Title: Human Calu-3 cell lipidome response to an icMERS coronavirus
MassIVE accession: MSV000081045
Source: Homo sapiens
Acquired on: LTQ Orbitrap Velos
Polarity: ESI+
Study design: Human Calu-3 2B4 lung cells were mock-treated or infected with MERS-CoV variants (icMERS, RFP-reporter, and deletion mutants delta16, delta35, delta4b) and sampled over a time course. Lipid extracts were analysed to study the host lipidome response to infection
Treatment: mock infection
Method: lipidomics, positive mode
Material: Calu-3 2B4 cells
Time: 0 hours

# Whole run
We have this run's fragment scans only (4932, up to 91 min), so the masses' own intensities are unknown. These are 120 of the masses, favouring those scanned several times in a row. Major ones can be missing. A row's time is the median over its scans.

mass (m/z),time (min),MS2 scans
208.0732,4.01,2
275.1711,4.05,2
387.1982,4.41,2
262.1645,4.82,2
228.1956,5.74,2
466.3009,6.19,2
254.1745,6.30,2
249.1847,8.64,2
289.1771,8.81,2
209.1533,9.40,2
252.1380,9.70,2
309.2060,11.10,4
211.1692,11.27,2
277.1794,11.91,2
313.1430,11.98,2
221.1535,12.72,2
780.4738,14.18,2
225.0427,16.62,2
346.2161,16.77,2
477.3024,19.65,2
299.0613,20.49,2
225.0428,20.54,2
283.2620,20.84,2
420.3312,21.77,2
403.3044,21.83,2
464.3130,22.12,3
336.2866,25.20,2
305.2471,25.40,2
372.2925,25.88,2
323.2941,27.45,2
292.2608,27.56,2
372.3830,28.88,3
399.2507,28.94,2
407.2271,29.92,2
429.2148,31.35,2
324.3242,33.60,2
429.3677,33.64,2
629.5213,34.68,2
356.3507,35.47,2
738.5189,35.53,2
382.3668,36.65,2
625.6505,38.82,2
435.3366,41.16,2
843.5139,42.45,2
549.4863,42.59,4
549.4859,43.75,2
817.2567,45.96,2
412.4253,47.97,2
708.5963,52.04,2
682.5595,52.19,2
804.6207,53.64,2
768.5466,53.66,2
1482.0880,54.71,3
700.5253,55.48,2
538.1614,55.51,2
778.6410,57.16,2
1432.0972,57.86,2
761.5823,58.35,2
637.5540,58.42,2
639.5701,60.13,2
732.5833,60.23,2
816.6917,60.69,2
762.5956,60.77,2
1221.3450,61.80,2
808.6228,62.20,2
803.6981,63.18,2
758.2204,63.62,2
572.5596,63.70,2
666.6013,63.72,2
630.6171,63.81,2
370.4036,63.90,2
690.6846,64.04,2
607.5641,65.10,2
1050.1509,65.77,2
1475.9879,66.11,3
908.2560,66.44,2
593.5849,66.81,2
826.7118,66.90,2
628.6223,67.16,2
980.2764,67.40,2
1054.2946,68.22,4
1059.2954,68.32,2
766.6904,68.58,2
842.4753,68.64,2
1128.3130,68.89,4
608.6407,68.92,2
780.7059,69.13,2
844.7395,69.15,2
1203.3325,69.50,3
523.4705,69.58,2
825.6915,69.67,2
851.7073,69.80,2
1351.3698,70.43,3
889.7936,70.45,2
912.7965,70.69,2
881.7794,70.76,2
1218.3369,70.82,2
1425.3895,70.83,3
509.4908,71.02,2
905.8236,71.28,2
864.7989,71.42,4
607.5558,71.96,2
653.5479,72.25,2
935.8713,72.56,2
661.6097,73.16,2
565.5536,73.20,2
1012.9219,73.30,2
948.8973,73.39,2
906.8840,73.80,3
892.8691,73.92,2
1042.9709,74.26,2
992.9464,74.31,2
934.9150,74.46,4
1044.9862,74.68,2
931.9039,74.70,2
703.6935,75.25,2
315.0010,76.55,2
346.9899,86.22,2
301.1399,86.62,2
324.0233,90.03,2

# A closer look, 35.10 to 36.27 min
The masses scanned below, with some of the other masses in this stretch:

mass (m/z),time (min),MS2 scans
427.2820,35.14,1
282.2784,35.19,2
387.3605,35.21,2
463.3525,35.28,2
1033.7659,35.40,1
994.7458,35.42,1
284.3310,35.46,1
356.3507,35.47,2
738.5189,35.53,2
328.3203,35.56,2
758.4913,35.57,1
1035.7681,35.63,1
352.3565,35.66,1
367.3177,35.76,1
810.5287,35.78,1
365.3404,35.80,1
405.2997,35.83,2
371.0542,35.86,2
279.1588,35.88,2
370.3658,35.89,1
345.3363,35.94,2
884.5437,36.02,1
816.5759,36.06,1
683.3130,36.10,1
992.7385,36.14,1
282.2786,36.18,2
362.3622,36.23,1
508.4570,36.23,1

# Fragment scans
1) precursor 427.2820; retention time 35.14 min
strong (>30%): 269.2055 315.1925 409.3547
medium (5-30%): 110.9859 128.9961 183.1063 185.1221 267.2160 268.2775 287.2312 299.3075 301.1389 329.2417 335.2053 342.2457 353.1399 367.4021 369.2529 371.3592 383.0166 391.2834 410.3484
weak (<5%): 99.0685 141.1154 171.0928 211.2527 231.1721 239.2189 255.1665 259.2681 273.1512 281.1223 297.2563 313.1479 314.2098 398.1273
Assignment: Best ion formula, uncertain: C25H40NaO4+. Another ion of the same compound would help confirm this. Much of the strong signal is not assigned to this ion.

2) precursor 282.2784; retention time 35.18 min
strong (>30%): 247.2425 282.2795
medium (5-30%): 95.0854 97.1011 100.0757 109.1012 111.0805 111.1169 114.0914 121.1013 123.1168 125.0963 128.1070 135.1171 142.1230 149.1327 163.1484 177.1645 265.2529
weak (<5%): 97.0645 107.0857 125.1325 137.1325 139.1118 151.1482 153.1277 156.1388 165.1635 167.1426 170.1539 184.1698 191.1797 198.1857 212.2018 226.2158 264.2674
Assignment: A weak lead: FA 18:1 amide, C18H35NO, [M+H]+.
Peaks: 95.0854: C7H11+; 97.0645: C6H9O+; 97.1011: C7H13+; 100.0757: C5H10NO+; 107.0857: C8H11+; 109.1012: C8H13+; 111.0805: C7H11O+; 111.1169: C8H15+; 114.0914: C6H12NO+; 121.1013: C9H13+; 123.1168: C9H15+; 125.0963: C8H13O+; 125.1325: C9H17+; 128.1070: C7H14NO+; 135.1171: C10H15+; 137.1325: C10H17+; 139.1118: C9H15O+; 142.1230: C8H16NO+; 149.1327: C11H17+; 151.1482: C11H19+; 153.1277: C10H17O+; 156.1388: C9H18NO+; 165.1635: C12H21+; 167.1426: C11H19O+; 170.1539: C10H20NO+; 184.1698: C11H22NO+; 198.1857: C12H24NO+; 212.2018: C13H26NO+; 226.2158: C14H28NO+; 247.2425: C18H31+; 264.2674: C18H34N+; 265.2529: C18H33O+; 282.2795: precursor

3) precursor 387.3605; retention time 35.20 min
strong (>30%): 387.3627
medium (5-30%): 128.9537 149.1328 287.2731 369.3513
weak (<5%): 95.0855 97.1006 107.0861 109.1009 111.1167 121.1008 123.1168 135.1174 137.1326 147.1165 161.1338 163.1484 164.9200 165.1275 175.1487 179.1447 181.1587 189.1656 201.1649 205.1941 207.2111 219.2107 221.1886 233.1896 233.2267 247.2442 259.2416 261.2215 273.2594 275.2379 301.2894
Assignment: Composition C27H47O+; not identified further. Class: Steroids and steroid derivatives.
Peaks: 95.0855: C7H11+; 97.1006: C7H13+; 107.0861: C8H11+; 109.1009: C8H13+; 111.1167: C8H15+; 121.1008: C9H13+; 123.1168: C9H15+; 135.1174: C10H15+; 137.1326: C10H17+; 147.1165: C11H15+; 149.1328: C11H17+; 163.1484: C12H19+; 165.1275: C11H17O+; 175.1487: C13H19+; 181.1587: C12H21O+; 201.1649: C15H21+; 205.1941: C15H25+; 207.2111: C15H27+; 219.2107: C16H27+; 233.1896: C16H25O+; 233.2267: C17H29+; 259.2416: C19H31+; 261.2215: C18H29O+; 273.2594: C20H33+; 275.2379: C19H31O+; 287.2731: C21H35+; 301.2894: C22H37+; 369.3513: C27H45+; 387.3627: precursor

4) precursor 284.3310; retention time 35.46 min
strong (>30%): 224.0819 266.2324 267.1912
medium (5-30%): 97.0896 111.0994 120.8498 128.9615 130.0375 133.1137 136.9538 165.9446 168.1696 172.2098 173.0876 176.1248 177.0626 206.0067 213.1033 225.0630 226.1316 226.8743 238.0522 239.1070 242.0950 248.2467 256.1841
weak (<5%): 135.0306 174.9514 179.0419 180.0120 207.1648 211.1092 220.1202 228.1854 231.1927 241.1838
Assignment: Best ion formula, uncertain: C19H42N+. This scan alone may not settle the call. Much of the strong signal is not assigned to this ion.

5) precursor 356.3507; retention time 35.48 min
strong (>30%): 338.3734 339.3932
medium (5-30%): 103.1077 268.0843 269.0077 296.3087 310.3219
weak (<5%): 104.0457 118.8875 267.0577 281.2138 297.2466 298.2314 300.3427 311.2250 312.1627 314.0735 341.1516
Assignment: Best ion formula, uncertain: C22H46NO2+. Much of the strong signal is not assigned to this ion.

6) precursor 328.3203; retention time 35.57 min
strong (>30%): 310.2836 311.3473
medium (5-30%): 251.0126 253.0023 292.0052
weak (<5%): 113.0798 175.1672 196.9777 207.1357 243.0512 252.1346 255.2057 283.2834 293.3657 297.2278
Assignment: Best ion formula, uncertain: C20H42NO2+. Much of the strong signal is not assigned to this ion.

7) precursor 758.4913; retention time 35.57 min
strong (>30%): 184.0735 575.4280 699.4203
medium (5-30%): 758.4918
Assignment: A weak lead: PC 30:1;O2, C38H74NO10P, [M+Na]+.
Peaks: 699.4203: C35H65NaO10P+; 758.4918: precursor

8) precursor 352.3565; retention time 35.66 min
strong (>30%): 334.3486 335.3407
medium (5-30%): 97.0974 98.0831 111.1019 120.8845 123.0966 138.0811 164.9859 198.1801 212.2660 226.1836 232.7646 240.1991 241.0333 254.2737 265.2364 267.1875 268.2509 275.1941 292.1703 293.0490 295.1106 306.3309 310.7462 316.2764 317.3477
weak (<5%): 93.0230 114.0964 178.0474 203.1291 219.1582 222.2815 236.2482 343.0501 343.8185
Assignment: Best ion formula, uncertain: C23H46NO+. Much of the strong signal is not assigned to this ion.

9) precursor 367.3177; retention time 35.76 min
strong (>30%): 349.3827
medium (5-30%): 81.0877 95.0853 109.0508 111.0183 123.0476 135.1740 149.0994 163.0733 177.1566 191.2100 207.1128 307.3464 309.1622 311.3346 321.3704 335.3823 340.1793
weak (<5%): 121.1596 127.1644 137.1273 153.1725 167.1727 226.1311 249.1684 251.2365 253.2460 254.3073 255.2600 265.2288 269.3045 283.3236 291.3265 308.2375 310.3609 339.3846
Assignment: Best ion formula, uncertain: C21H44NaO3+. Another ion of the same compound would help confirm this. Much of the strong signal is not assigned to this ion.

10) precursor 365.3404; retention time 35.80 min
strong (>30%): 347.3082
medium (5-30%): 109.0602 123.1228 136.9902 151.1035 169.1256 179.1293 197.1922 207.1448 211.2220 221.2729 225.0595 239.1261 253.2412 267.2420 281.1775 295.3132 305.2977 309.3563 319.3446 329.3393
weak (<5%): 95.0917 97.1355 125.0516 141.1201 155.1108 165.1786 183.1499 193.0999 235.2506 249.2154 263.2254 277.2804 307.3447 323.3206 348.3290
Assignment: Composition C24H45O2+; not identified further. This scan alone may not settle the call. Much of the strong signal is not assigned to this ion.

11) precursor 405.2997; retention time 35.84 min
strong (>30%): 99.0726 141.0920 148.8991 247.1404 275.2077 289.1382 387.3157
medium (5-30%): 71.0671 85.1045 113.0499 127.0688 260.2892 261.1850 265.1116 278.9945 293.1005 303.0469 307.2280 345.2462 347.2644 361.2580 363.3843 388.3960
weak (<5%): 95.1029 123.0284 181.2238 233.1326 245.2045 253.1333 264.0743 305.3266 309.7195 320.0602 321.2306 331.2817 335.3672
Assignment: Best ion formula, uncertain: C25H41O4+. This scan alone may not settle the call. Much of the strong signal is not assigned to this ion.

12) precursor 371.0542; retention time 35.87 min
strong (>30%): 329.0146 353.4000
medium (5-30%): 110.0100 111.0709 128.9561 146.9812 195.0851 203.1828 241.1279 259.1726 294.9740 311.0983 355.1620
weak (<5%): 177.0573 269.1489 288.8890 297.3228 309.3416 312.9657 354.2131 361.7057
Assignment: Likely metal adduct ion. This scan alone may not settle the call.

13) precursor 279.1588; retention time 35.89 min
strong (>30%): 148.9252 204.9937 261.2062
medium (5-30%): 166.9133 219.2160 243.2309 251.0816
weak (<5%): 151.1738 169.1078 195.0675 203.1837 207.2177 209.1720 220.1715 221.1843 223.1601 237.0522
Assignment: Composition C16H23O4+; not identified further. This scan alone may not settle the call. Much of the strong signal is not assigned to this ion.

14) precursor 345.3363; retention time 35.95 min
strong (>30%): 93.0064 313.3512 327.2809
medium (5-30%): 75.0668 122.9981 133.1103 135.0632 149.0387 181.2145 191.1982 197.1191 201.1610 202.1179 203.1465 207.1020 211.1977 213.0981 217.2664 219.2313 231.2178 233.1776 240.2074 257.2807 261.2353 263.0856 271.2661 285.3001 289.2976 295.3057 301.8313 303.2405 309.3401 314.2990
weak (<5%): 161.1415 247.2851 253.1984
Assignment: Best ion formula, uncertain: C21H45O3+. This scan alone may not settle the call. Much of the strong signal is not assigned to this ion.

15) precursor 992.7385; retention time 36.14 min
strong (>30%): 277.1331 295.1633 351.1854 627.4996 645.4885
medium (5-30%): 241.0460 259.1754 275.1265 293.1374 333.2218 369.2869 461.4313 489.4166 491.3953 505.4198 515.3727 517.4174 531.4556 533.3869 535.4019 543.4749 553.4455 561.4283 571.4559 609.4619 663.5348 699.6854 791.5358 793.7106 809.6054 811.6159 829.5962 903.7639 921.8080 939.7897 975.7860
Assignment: Best ion formula, uncertain: C57H102NO12+. This scan alone may not settle the call.

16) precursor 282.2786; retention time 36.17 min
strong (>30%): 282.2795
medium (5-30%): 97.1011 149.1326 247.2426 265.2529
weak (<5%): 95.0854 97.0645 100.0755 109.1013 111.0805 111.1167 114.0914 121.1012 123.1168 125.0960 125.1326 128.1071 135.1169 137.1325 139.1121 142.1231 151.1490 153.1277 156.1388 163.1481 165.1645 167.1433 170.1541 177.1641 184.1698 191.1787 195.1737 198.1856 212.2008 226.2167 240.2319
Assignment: A weak lead: FA 18:1 amide, C18H35NO, [M+H]+.
Peaks: 95.0854: C7H11+; 97.0645: C6H9O+; 97.1011: C7H13+; 100.0755: C5H10NO+; 109.1013: C8H13+; 111.0805: C7H11O+; 111.1167: C8H15+; 114.0914: C6H12NO+; 121.1012: C9H13+; 123.1168: C9H15+; 125.0960: C8H13O+; 125.1326: C9H17+; 128.1071: C7H14NO+; 135.1169: C10H15+; 137.1325: C10H17+; 139.1121: C9H15O+; 142.1231: C8H16NO+; 149.1326: C11H17+; 151.1490: C11H19+; 153.1277: C10H17O+; 156.1388: C9H18NO+; 165.1645: C12H21+; 170.1541: C10H20NO+; 184.1698: C11H22NO+; 195.1737: C13H23O+; 198.1856: C12H24NO+; 212.2008: C13H26NO+; 226.2167: C14H28NO+; 240.2319: C15H30NO+; 247.2426: C18H31+; 265.2529: C18H33O+; 282.2795: precursor

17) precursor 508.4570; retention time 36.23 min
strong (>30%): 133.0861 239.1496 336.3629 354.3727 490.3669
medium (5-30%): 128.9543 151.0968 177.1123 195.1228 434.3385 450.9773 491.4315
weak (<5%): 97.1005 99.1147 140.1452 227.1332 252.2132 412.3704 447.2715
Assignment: Composition C28H62NO6+; not identified further.

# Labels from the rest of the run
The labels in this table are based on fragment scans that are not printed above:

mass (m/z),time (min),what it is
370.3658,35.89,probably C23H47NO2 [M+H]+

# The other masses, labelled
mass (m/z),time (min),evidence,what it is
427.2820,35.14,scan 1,tentatively C25H40NaO4+ (the spectrum may be mixed)
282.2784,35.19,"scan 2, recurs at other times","tentatively FA 18:1 amide, C18H35NO [M+H]+, usually a lab contaminant (perhaps background, or a peak's tail)"
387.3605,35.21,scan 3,C27H47O+
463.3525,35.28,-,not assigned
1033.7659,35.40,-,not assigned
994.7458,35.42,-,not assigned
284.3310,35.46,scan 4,tentatively C19H42N+ (the spectrum may be mixed)
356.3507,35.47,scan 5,tentatively C22H46NO2+ (the spectrum may be mixed)
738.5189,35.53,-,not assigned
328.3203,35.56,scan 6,tentatively C20H42NO2+ (the spectrum may be mixed)
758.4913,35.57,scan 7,"tentatively PC 30:1;O2, C38H74NO10P [M+Na]+"
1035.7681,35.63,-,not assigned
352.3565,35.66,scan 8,tentatively C23H46NO+ (the spectrum may be mixed)
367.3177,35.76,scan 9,tentatively C21H44NaO3+ (the spectrum may be mixed)
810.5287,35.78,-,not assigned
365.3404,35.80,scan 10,probably C24H45O2+ (the spectrum may be mixed)
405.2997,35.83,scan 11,tentatively C25H41O4+ (the spectrum may be mixed)
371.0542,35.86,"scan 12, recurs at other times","probably a metal adduct ion (perhaps background, or a peak's tail)"
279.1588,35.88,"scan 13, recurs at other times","probably C16H23O4+ (the spectrum may be mixed) (perhaps background, or a peak's tail)"
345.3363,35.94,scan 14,tentatively C21H45O3+ (the spectrum may be mixed)
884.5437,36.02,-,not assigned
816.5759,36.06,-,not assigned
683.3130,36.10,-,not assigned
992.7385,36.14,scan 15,tentatively C57H102NO12+
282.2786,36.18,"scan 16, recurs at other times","tentatively FA 18:1 amide, C18H35NO [M+H]+, usually a lab contaminant (perhaps background, or a peak's tail)"
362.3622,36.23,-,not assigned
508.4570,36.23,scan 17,probably C28H62NO6+